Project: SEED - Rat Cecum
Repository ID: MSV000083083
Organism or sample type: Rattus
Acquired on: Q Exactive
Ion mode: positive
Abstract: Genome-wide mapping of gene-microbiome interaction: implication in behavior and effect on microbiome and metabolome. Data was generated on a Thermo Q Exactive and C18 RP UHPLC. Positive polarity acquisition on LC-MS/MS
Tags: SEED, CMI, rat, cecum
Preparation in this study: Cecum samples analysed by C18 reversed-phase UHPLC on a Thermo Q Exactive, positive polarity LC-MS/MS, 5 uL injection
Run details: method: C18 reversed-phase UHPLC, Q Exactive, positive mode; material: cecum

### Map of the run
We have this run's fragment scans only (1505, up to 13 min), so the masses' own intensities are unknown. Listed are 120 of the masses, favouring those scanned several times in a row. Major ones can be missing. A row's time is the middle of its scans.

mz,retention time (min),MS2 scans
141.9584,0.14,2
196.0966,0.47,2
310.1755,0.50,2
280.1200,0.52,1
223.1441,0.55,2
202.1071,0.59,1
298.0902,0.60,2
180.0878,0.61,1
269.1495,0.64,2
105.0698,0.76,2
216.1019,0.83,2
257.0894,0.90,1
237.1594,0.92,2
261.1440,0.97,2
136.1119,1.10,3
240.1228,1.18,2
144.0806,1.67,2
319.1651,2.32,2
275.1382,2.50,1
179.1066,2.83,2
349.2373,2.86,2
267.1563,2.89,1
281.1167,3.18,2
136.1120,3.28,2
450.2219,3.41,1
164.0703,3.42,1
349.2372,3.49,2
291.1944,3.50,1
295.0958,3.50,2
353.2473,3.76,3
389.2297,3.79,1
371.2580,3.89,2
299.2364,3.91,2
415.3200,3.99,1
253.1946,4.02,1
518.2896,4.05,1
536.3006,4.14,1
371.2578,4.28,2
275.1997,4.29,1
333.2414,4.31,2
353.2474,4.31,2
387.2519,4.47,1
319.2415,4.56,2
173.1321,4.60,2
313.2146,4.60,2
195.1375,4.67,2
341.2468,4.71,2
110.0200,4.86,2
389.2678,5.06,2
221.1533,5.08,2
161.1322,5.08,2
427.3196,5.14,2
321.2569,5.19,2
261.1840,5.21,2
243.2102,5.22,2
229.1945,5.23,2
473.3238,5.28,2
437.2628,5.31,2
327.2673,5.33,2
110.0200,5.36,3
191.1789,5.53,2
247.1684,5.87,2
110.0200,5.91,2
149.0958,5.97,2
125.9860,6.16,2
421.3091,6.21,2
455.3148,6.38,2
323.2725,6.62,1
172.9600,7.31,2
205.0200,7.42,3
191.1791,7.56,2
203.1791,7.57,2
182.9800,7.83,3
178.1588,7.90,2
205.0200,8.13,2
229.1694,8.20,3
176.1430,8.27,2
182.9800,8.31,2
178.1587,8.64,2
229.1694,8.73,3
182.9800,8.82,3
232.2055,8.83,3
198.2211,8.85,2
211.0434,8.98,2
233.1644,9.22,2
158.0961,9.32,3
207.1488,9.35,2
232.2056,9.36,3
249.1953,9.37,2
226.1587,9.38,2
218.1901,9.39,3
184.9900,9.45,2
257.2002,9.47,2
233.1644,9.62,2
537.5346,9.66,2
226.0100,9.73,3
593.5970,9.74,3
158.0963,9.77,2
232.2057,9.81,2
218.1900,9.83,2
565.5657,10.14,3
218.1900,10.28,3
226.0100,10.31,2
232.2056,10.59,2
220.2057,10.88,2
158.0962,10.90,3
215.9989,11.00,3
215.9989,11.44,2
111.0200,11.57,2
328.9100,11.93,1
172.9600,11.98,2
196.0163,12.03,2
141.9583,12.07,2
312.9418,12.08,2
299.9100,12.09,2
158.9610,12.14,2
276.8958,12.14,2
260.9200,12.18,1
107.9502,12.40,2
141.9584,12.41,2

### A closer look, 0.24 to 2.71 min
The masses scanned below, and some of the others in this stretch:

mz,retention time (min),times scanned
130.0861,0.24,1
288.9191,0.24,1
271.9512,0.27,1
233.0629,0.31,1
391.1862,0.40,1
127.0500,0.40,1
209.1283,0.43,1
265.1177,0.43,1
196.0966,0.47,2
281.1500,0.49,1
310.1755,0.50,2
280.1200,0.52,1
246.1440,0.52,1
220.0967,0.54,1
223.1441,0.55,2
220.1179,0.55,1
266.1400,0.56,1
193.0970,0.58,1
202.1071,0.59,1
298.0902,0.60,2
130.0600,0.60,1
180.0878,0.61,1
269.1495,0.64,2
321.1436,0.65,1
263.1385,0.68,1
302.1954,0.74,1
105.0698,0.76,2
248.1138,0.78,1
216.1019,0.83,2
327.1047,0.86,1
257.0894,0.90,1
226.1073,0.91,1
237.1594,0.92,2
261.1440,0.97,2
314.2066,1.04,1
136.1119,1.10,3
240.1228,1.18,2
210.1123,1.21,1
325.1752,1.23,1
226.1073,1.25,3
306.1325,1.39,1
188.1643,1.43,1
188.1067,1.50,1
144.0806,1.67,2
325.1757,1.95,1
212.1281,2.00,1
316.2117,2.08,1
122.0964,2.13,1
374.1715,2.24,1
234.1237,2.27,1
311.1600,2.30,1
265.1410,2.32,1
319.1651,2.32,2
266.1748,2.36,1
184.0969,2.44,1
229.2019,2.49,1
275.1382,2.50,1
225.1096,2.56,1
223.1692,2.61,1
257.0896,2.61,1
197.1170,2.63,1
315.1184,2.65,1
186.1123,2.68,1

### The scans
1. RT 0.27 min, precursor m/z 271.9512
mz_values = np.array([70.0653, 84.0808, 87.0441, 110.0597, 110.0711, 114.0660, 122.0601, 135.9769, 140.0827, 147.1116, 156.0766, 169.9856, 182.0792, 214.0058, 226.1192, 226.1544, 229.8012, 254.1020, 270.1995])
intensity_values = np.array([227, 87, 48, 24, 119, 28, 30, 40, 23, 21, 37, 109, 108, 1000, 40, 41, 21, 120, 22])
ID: Low-mass fragments fit 70.0653 C4H8N+. Commonly read as 70.0653 (proline immonium), though other structures fit. Formula: undetermined. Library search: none.

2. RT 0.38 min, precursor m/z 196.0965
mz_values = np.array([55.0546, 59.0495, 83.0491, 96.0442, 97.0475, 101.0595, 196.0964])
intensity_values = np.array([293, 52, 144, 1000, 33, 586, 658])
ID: Composition C10H14NO3+; not identified further.
Annotated peaks: 55.0546 C4H7+ loss of C6H7NO3; 59.0495 C3H7O+ loss of C7H7NO2; 83.0491 C5H7O+ loss of C5H7NO2; 96.0442 C5H6NO+ loss of C5H8O2; 101.0595 C5H9O2+ loss of C5H5NO; 196.0964 C10H14NO3+ (precursor)

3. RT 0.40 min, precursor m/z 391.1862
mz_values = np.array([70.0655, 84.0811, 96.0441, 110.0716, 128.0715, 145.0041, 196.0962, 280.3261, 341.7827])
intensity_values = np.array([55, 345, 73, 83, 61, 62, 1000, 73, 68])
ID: Tentative composition C20H27N2O6+.
Annotated peaks: 70.0655 C4H8N+; 84.0811 C5H10N+; 96.0441 C5H6NO+; 196.0962 C10H14NO3+ loss of C10H13NO3

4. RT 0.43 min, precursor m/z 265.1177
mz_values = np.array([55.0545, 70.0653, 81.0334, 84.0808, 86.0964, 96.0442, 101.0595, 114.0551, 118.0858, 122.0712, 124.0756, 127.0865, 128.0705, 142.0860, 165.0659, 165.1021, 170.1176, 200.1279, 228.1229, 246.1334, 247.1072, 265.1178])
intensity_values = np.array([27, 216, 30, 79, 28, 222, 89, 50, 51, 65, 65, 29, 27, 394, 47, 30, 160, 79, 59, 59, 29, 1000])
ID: Composition C13H17N2O4+; not identified further.
Annotated peaks: 55.0545 C4H7+; 70.0653 C4H8N+ loss of C9H9NO4; 81.0334 C5H5O+ loss of C8H12N2O3; 84.0808 C5H10N+ loss of C8H7NO4; 86.0964 C5H12N+ loss of C8H5NO4; 96.0442 C5H6NO+ loss of C8H11NO3; 101.0595 C5H9O2+ loss of C8H8N2O2; 114.0551 C5H8NO2+ loss of C8H9NO2; 118.0858 C5H12NO2+ loss of C8H5NO2; 124.0756 C7H10NO+ loss of C6H7NO3; 127.0865 C6H11N2O+ loss of C7H6O3; 128.0705 C6H10NO2+ loss of C7H7NO2; 142.0860 C7H12NO2+ loss of C6H5NO2; 165.0659 C8H9N2O2+ loss of C5H8O2; 165.1021 C9H13N2O+ loss of C4H4O3; 247.1072 C13H15N2O3+ loss of H2O; 265.1178 C13H17N2O4+ (precursor)

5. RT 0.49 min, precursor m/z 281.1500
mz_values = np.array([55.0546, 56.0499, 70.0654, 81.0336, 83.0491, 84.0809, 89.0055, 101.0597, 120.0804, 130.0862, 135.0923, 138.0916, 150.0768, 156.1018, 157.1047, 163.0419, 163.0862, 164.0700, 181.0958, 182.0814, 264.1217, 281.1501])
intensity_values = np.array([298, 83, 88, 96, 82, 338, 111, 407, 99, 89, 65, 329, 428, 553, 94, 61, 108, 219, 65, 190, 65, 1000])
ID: Precursor loses C6H10O4 to 135.0923. Low-mass fragments fit 156.1018 C8H14NO2+, 138.0916 C8H12NO+, 130.0862 C6H12NO2+, 120.0804 C8H10N+, 101.0597 C5H9O2+, 84.0809 C5H10N+, 83.0491 C5H7O+, 81.0336 C5H5O+, 70.0654 C4H8N+, 56.0499 C3H6N+, 55.0546 C4H7+. Commonly read as 120.0804 (phenylalanine immonium), 84.0809 (lysine or pipecolate immonium), 70.0654 (proline immonium), though other structures fit. Formula: undetermined. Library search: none.

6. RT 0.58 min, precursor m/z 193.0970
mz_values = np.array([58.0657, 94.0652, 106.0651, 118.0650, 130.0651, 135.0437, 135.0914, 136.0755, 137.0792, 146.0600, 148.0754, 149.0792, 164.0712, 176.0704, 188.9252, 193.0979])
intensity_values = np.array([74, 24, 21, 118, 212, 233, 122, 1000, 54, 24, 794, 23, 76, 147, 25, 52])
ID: Composition C10H13N2O2+; not identified further.
Annotated peaks: 58.0657 C3H8N+ loss of C7H5NO2; 118.0650 C8H8N+ loss of C2H5NO2; 130.0651 C9H8N+ loss of CH5NO2; 135.0437 C8H7O2+ loss of C2H6N2; 135.0914 C8H11N2+ loss of C2H2O2; 136.0755 C8H10NO+ loss of C2H3NO; 148.0754 C9H10NO+ loss of CH3NO; 164.0712 C9H10NO2+ loss of CH3N; 176.0704 C10H10NO2+ loss of NH3; 193.0979 C10H13N2O2+ (precursor)
Possible structures for C10H12N2O2 [M+H]+ (probability): N-[2-(3-aminopropanoyl)phenyl]formamide, NCCC(=O)c1ccccc1NC=O: 0.44; N-(2-acetylphenyl)-2-aminoacetamide, CC(=O)c1ccccc1NC(=O)CN: 0.22; something else: 0.34

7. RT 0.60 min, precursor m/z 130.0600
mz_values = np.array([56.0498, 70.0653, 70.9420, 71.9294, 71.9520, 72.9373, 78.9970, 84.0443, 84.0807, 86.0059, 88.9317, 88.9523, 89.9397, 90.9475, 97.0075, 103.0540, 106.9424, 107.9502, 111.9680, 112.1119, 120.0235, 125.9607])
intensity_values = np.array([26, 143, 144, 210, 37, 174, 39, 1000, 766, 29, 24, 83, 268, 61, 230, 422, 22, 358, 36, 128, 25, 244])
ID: Low-mass fragments fit 84.0443 C4H6NO+. Commonly read as 84.0443 (glutamate or glutamine fragment), though other structures fit. Formula: undetermined. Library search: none.

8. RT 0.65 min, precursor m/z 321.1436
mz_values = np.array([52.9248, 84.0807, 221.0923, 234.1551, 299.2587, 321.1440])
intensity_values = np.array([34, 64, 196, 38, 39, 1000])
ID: Tentative composition C16H21N2O5+.
Annotated peaks: 84.0807 C5H10N+; 221.0923 C11H13N2O3+ loss of C5H8O2; 321.1440 C16H21N2O5+ (precursor)

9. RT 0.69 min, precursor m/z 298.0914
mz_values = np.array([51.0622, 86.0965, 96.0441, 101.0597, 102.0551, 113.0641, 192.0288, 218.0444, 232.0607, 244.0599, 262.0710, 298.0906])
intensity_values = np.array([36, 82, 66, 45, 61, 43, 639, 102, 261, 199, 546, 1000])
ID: Ion C13H16NO7+, likely [M+H]+ of C13H15NO7; structure open.
Annotated peaks: 86.0965 C5H12N+; 96.0441 C5H6NO+; 101.0597 C5H9O2+ loss of C8H7NO5; 102.0551 C4H8NO2+ loss of C9H8O5; 192.0288 C9H6NO4+ loss of C4H10O3; 218.0444 C11H8NO4+; 232.0607 C12H10NO4+; 244.0599 C13H10NO4+ loss of 3 H2O; 262.0710 C13H12NO5+ loss of 2 H2O; 298.0906 C13H16NO7+ (precursor)

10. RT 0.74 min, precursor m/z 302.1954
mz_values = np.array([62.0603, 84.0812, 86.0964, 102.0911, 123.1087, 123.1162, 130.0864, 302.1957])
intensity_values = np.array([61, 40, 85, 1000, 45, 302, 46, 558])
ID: Tentatively CC1(C)CC(OC(=O)CCC(=O)O)CC(C)(C)N1CCO (C15H27NO5, [M+H]+).
Annotated peaks: 62.0603 C2H8NO+; 86.0964 C5H12N+; 102.0911 C5H12NO+; 123.1162 C9H15+ loss of C6H13NO5; 130.0864 C6H12NO2+ loss of C9H16O3; 302.1957 C15H28NO5+ (precursor)
Possible structures for C15H27NO5 [M+H]+ (probability): CC1(C)CC(OC(=O)CCC(=O)O)CC(C)(C)N1CCO: 0.63; CC1(C)CC(O)CC(C)(C)N1CCOC(=O)CCC(=O)O: 0.05; CCON1C(C)(C)CC(OC(=O)CCC(=O)O)CC1(C)C: 0.04; CC(O)N1C(C)(C)CC(OC(=O)CCC(=O)O)CC1(C)C: 0.03; something else: 0.25

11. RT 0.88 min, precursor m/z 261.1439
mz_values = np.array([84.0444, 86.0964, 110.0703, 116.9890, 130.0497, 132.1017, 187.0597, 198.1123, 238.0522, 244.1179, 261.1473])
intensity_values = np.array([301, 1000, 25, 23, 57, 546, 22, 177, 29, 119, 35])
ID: Level 2: gamma-Glutamylleucine | C11H20N2O5 | [M+H]+ | C(C(C)C)C(N=C(O)CCC(N)C(=O)O)C(=O)O Stereochemistry is not determined.
Annotated peaks: 84.0444 C4H6NO+ loss of C7H15NO4; 86.0964 C5H12N+ loss of C6H9NO5; 130.0497 C5H8NO3+ loss of C6H13NO2; 132.1017 C6H14NO2+ loss of C5H7NO3; 198.1123 C10H16NO3+ loss of CH5NO2; 244.1179 C11H18NO5+ loss of NH3

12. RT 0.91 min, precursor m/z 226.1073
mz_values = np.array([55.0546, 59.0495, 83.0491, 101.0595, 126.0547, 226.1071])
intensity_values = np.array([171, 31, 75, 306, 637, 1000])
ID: Tentative composition C11H16NO4+.
Annotated peaks: 55.0546 C4H7+ loss of C7H9NO4; 59.0495 C3H7O+ loss of C8H9NO3; 83.0491 C5H7O+ loss of C6H9NO3; 101.0595 C5H9O2+ loss of C6H7NO2; 126.0547 C6H8NO2+ loss of C5H8O2; 226.1071 C11H16NO4+ (precursor)
Possible structures for C11H15NO4 [M+H]+ (probability): 5-(3-hydroxy-2-methyl-4-oxo-1-pyridinyl)pentanoic acid, Cc1c(O)c(=O)ccn1CCCCC(=O)O: 0.35; something else: 0.65

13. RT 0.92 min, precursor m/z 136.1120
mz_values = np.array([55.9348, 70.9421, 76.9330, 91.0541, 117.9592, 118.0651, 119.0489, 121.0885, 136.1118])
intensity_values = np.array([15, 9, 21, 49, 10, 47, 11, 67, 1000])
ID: Composition C9H14N+; not identified further.
Annotated peaks: 91.0541 C7H7+ loss of C2H7N; 121.0885 C8H11N+•; 136.1118 C9H14N+ (precursor)

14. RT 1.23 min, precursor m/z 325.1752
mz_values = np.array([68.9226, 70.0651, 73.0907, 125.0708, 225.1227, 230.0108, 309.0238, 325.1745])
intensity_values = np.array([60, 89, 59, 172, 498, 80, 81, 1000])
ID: Low-mass fragments fit 125.0708 C6H9N2O+, 70.0651 C4H8N+. Commonly read as 70.0651 (proline immonium), though other structures fit. Tentative formulas, best first: C16H25N2O5+ 0.40. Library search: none.

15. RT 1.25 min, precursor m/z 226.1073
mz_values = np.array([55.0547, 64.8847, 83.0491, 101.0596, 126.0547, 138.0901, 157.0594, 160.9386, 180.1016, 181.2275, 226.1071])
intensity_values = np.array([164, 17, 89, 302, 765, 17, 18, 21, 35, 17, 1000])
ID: Tentative composition C11H16NO4+.
Annotated peaks: 55.0547 C4H7+ loss of C7H9NO4; 83.0491 C5H7O+ loss of C6H9NO3; 101.0596 C5H9O2+ loss of C6H7NO2; 126.0547 C6H8NO2+ loss of C5H8O2; 180.1016 C10H14NO2+ loss of CH2O2; 226.1071 C11H16NO4+ (precursor)
Possible structures for C11H15NO4 [M+H]+ (probability): 5-(3-hydroxy-2-methyl-4-oxo-1-pyridinyl)pentanoic acid, Cc1c(O)c(=O)ccn1CCCCC(=O)O: 0.35; something else: 0.65

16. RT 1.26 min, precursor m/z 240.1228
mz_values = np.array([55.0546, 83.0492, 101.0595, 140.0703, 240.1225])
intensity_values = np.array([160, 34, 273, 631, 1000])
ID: Composition C12H18NO4+; not identified further.
Annotated peaks: 55.0546 C4H7+ loss of C8H11NO4; 83.0492 C5H7O+ loss of C7H11NO3; 101.0595 C5H9O2+ loss of C7H9NO2; 140.0703 C7H10NO2+ loss of C5H8O2; 240.1225 C12H18NO4+ (precursor)
Possible structures for C12H17NO4 [M+H]+ (probability): CCc1c(O)c(=O)ccn1CCCCC(=O)O (in silico): 0.17; something else: 0.83

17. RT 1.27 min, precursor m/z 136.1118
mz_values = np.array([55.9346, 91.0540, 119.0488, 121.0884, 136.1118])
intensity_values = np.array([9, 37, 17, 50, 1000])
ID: Composition C9H14N+; not identified further.
Annotated peaks: 91.0540 C7H7+ loss of C2H7N; 121.0884 C8H11N+•; 136.1118 C9H14N+ (precursor)

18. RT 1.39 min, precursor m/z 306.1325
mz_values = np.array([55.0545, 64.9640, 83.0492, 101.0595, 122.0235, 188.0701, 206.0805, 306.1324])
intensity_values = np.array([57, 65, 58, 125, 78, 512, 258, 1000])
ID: Tentative composition C16H20NO5+.
Annotated peaks: 55.0545 C4H7+; 83.0492 C5H7O+; 101.0595 C5H9O2+; 122.0235 C6H4NO2+ loss of C10H16O3; 188.0701 C11H10NO2+ loss of C5H10O3; 206.0805 C11H12NO3+ loss of C5H8O2; 306.1324 C16H20NO5+ (precursor)

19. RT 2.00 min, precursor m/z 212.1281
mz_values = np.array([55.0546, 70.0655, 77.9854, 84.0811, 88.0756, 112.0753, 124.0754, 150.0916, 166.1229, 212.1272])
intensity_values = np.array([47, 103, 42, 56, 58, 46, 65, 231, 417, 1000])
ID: Ion C11H18NO3+, likely [M+H]+ of C11H17NO3; structure open.
Annotated peaks: 55.0546 C4H7+ loss of C7H11NO3; 70.0655 C4H8N+ loss of C7H10O3; 84.0811 C5H10N+ loss of C6H8O3; 88.0756 C4H10NO+ loss of C7H8O2; 112.0753 C6H10NO+ loss of C5H8O2; 124.0754 C7H10NO+ loss of C4H8O2; 150.0916 C9H12NO+ loss of C2H6O2; 166.1229 C10H16NO+ loss of CH2O2; 212.1272 C11H18NO3+ (precursor)
Possible structures for C11H17NO3 [M+H]+ (probability): C#CCCCC(=O)NC(C(=O)O)C(C)C (in silico): 0.12; C#CCCCC(=O)NCCCCC(=O)O (in silico): 0.06; something else: 0.82

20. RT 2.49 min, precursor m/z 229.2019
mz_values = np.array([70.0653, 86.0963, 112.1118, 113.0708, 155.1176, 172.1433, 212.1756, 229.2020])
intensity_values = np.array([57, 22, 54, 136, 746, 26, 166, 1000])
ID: Ion C11H25N4O+, likely [M+H]+ of C11H24N4O; structure open.
Annotated peaks: 70.0653 C4H8N+ loss of C7H17N3O; 112.1118 C7H14N+ loss of C4H11N3O; 113.0708 C5H9N2O+ loss of C6H16N2; 155.1176 C8H15N2O+ loss of C3H10N2; 212.1756 C11H22N3O+ loss of NH3; 229.2020 C11H25N4O+ (precursor)
Possible structures for C11H24N4O [M+H]+ (probability): NCCCNCCCCN1CCCNC1=O (in silico): 0.15; N-(3-aminopropyl)-N'-(3-isocyanatopropyl)butane-1,4-diamine, NCCCNCCCCNCCCN=C=O: 0.03; something else: 0.82

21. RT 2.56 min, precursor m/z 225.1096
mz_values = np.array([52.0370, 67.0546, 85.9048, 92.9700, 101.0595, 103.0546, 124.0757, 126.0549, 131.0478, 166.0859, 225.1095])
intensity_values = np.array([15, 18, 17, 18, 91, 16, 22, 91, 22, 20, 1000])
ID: Low-mass fragments fit 101.0595 C5H9O2+, 67.0546 C5H7+. Formula: undetermined. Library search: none.

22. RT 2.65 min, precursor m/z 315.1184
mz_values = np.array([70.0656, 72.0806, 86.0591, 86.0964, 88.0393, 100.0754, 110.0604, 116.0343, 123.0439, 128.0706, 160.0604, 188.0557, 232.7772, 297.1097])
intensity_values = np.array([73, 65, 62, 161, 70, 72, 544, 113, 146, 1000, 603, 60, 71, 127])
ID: Tentative composition C13H19N2O7+.
Annotated peaks: 70.0656 C4H8N+; 72.0806 C4H10N+; 86.0591 C4H8NO+; 86.0964 C5H12N+; 88.0393 C3H6NO2+; 100.0754 C5H10NO+; 110.0604 C6H8NO+; 116.0343 C4H6NO3+ loss of C9H13NO4; 123.0439 C7H7O2+ loss of C6H12N2O5; 128.0706 C6H10NO2+ loss of C7H9NO5; 160.0604 C6H10NO4+ loss of C7H9NO3; 188.0557 C7H10NO5+ loss of C6H9NO2

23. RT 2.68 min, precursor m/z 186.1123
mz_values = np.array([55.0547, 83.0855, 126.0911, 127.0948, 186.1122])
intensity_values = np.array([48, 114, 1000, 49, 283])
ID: Composition C9H16NO3+; not identified further.
Annotated peaks: 55.0547 C4H7+ loss of C5H9NO3; 83.0855 C6H11+ loss of C3H5NO3; 126.0911 C7H12NO+ loss of C2H4O2; 186.1122 C9H16NO3+ (precursor)

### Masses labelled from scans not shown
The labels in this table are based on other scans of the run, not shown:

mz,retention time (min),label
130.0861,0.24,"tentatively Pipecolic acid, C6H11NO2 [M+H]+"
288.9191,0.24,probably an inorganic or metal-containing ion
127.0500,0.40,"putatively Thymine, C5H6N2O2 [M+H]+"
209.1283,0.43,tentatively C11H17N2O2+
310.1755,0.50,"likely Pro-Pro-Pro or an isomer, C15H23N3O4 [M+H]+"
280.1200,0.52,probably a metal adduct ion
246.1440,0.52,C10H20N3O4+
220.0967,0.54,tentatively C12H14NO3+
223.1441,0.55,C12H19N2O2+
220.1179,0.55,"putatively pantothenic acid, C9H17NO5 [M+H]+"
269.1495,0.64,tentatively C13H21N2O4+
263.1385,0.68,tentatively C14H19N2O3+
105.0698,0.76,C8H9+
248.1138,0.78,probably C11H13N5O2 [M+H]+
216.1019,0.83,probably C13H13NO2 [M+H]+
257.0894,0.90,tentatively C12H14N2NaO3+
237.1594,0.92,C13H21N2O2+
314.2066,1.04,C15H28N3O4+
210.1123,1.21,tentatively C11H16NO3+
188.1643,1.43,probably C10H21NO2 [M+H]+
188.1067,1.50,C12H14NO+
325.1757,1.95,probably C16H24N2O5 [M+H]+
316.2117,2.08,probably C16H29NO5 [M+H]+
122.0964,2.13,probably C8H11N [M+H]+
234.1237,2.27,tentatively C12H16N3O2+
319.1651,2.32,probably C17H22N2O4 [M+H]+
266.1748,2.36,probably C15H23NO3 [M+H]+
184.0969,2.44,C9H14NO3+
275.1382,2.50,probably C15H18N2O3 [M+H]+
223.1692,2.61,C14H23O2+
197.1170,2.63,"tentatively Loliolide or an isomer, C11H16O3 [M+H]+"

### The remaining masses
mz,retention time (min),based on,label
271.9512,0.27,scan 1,unlabelled
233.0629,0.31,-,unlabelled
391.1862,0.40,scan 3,tentatively C20H27N2O6+
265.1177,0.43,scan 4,C13H17N2O4+
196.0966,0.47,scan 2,C10H14NO3+
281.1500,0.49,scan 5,unlabelled
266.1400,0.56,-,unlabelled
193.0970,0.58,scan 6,C10H13N2O2+
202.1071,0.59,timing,probably [M+H-H2O]+ of the molecule that gives 220.1179 (putatively pantothenic acid)
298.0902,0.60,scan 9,probably C13H15NO7 [M+H]+
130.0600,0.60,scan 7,unlabelled
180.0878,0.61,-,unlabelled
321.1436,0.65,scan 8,tentatively C16H21N2O5+
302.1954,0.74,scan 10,"tentatively CC1(C)CC(OC(=O)CCC(=O)O)CC(C)(C)N1CCO, C15H27NO5 [M+H]+, usually a lab contaminant"
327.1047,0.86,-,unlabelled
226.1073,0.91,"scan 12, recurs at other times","tentatively C11H16NO4+ (perhaps background, or a peak's tail)"
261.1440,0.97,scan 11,"putatively gamma-Glutamylleucine or an isomer, C11H20N2O5 [M+H]+"
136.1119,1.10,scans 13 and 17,C9H14N+
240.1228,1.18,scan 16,C12H18NO4+
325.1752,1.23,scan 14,unlabelled
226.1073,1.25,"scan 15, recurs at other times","tentatively C11H16NO4+ (perhaps background, or a peak's tail)"
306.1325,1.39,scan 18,tentatively C16H20NO5+
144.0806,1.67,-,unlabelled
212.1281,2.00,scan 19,probably C11H17NO3 [M+H]+
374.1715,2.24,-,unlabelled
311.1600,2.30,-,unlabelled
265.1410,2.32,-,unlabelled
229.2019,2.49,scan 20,probably C11H24N4O [M+H]+
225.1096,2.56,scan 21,unlabelled
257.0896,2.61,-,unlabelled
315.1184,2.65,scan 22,tentatively C13H19N2O7+
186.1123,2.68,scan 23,C9H16NO3+

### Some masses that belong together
- At 0.55 min, 2 masses probably come from one molecule, putatively pantothenic acid (C9H17NO5): 220.1179 [M+H]+ and 202.1071 [M+H-H2O]+.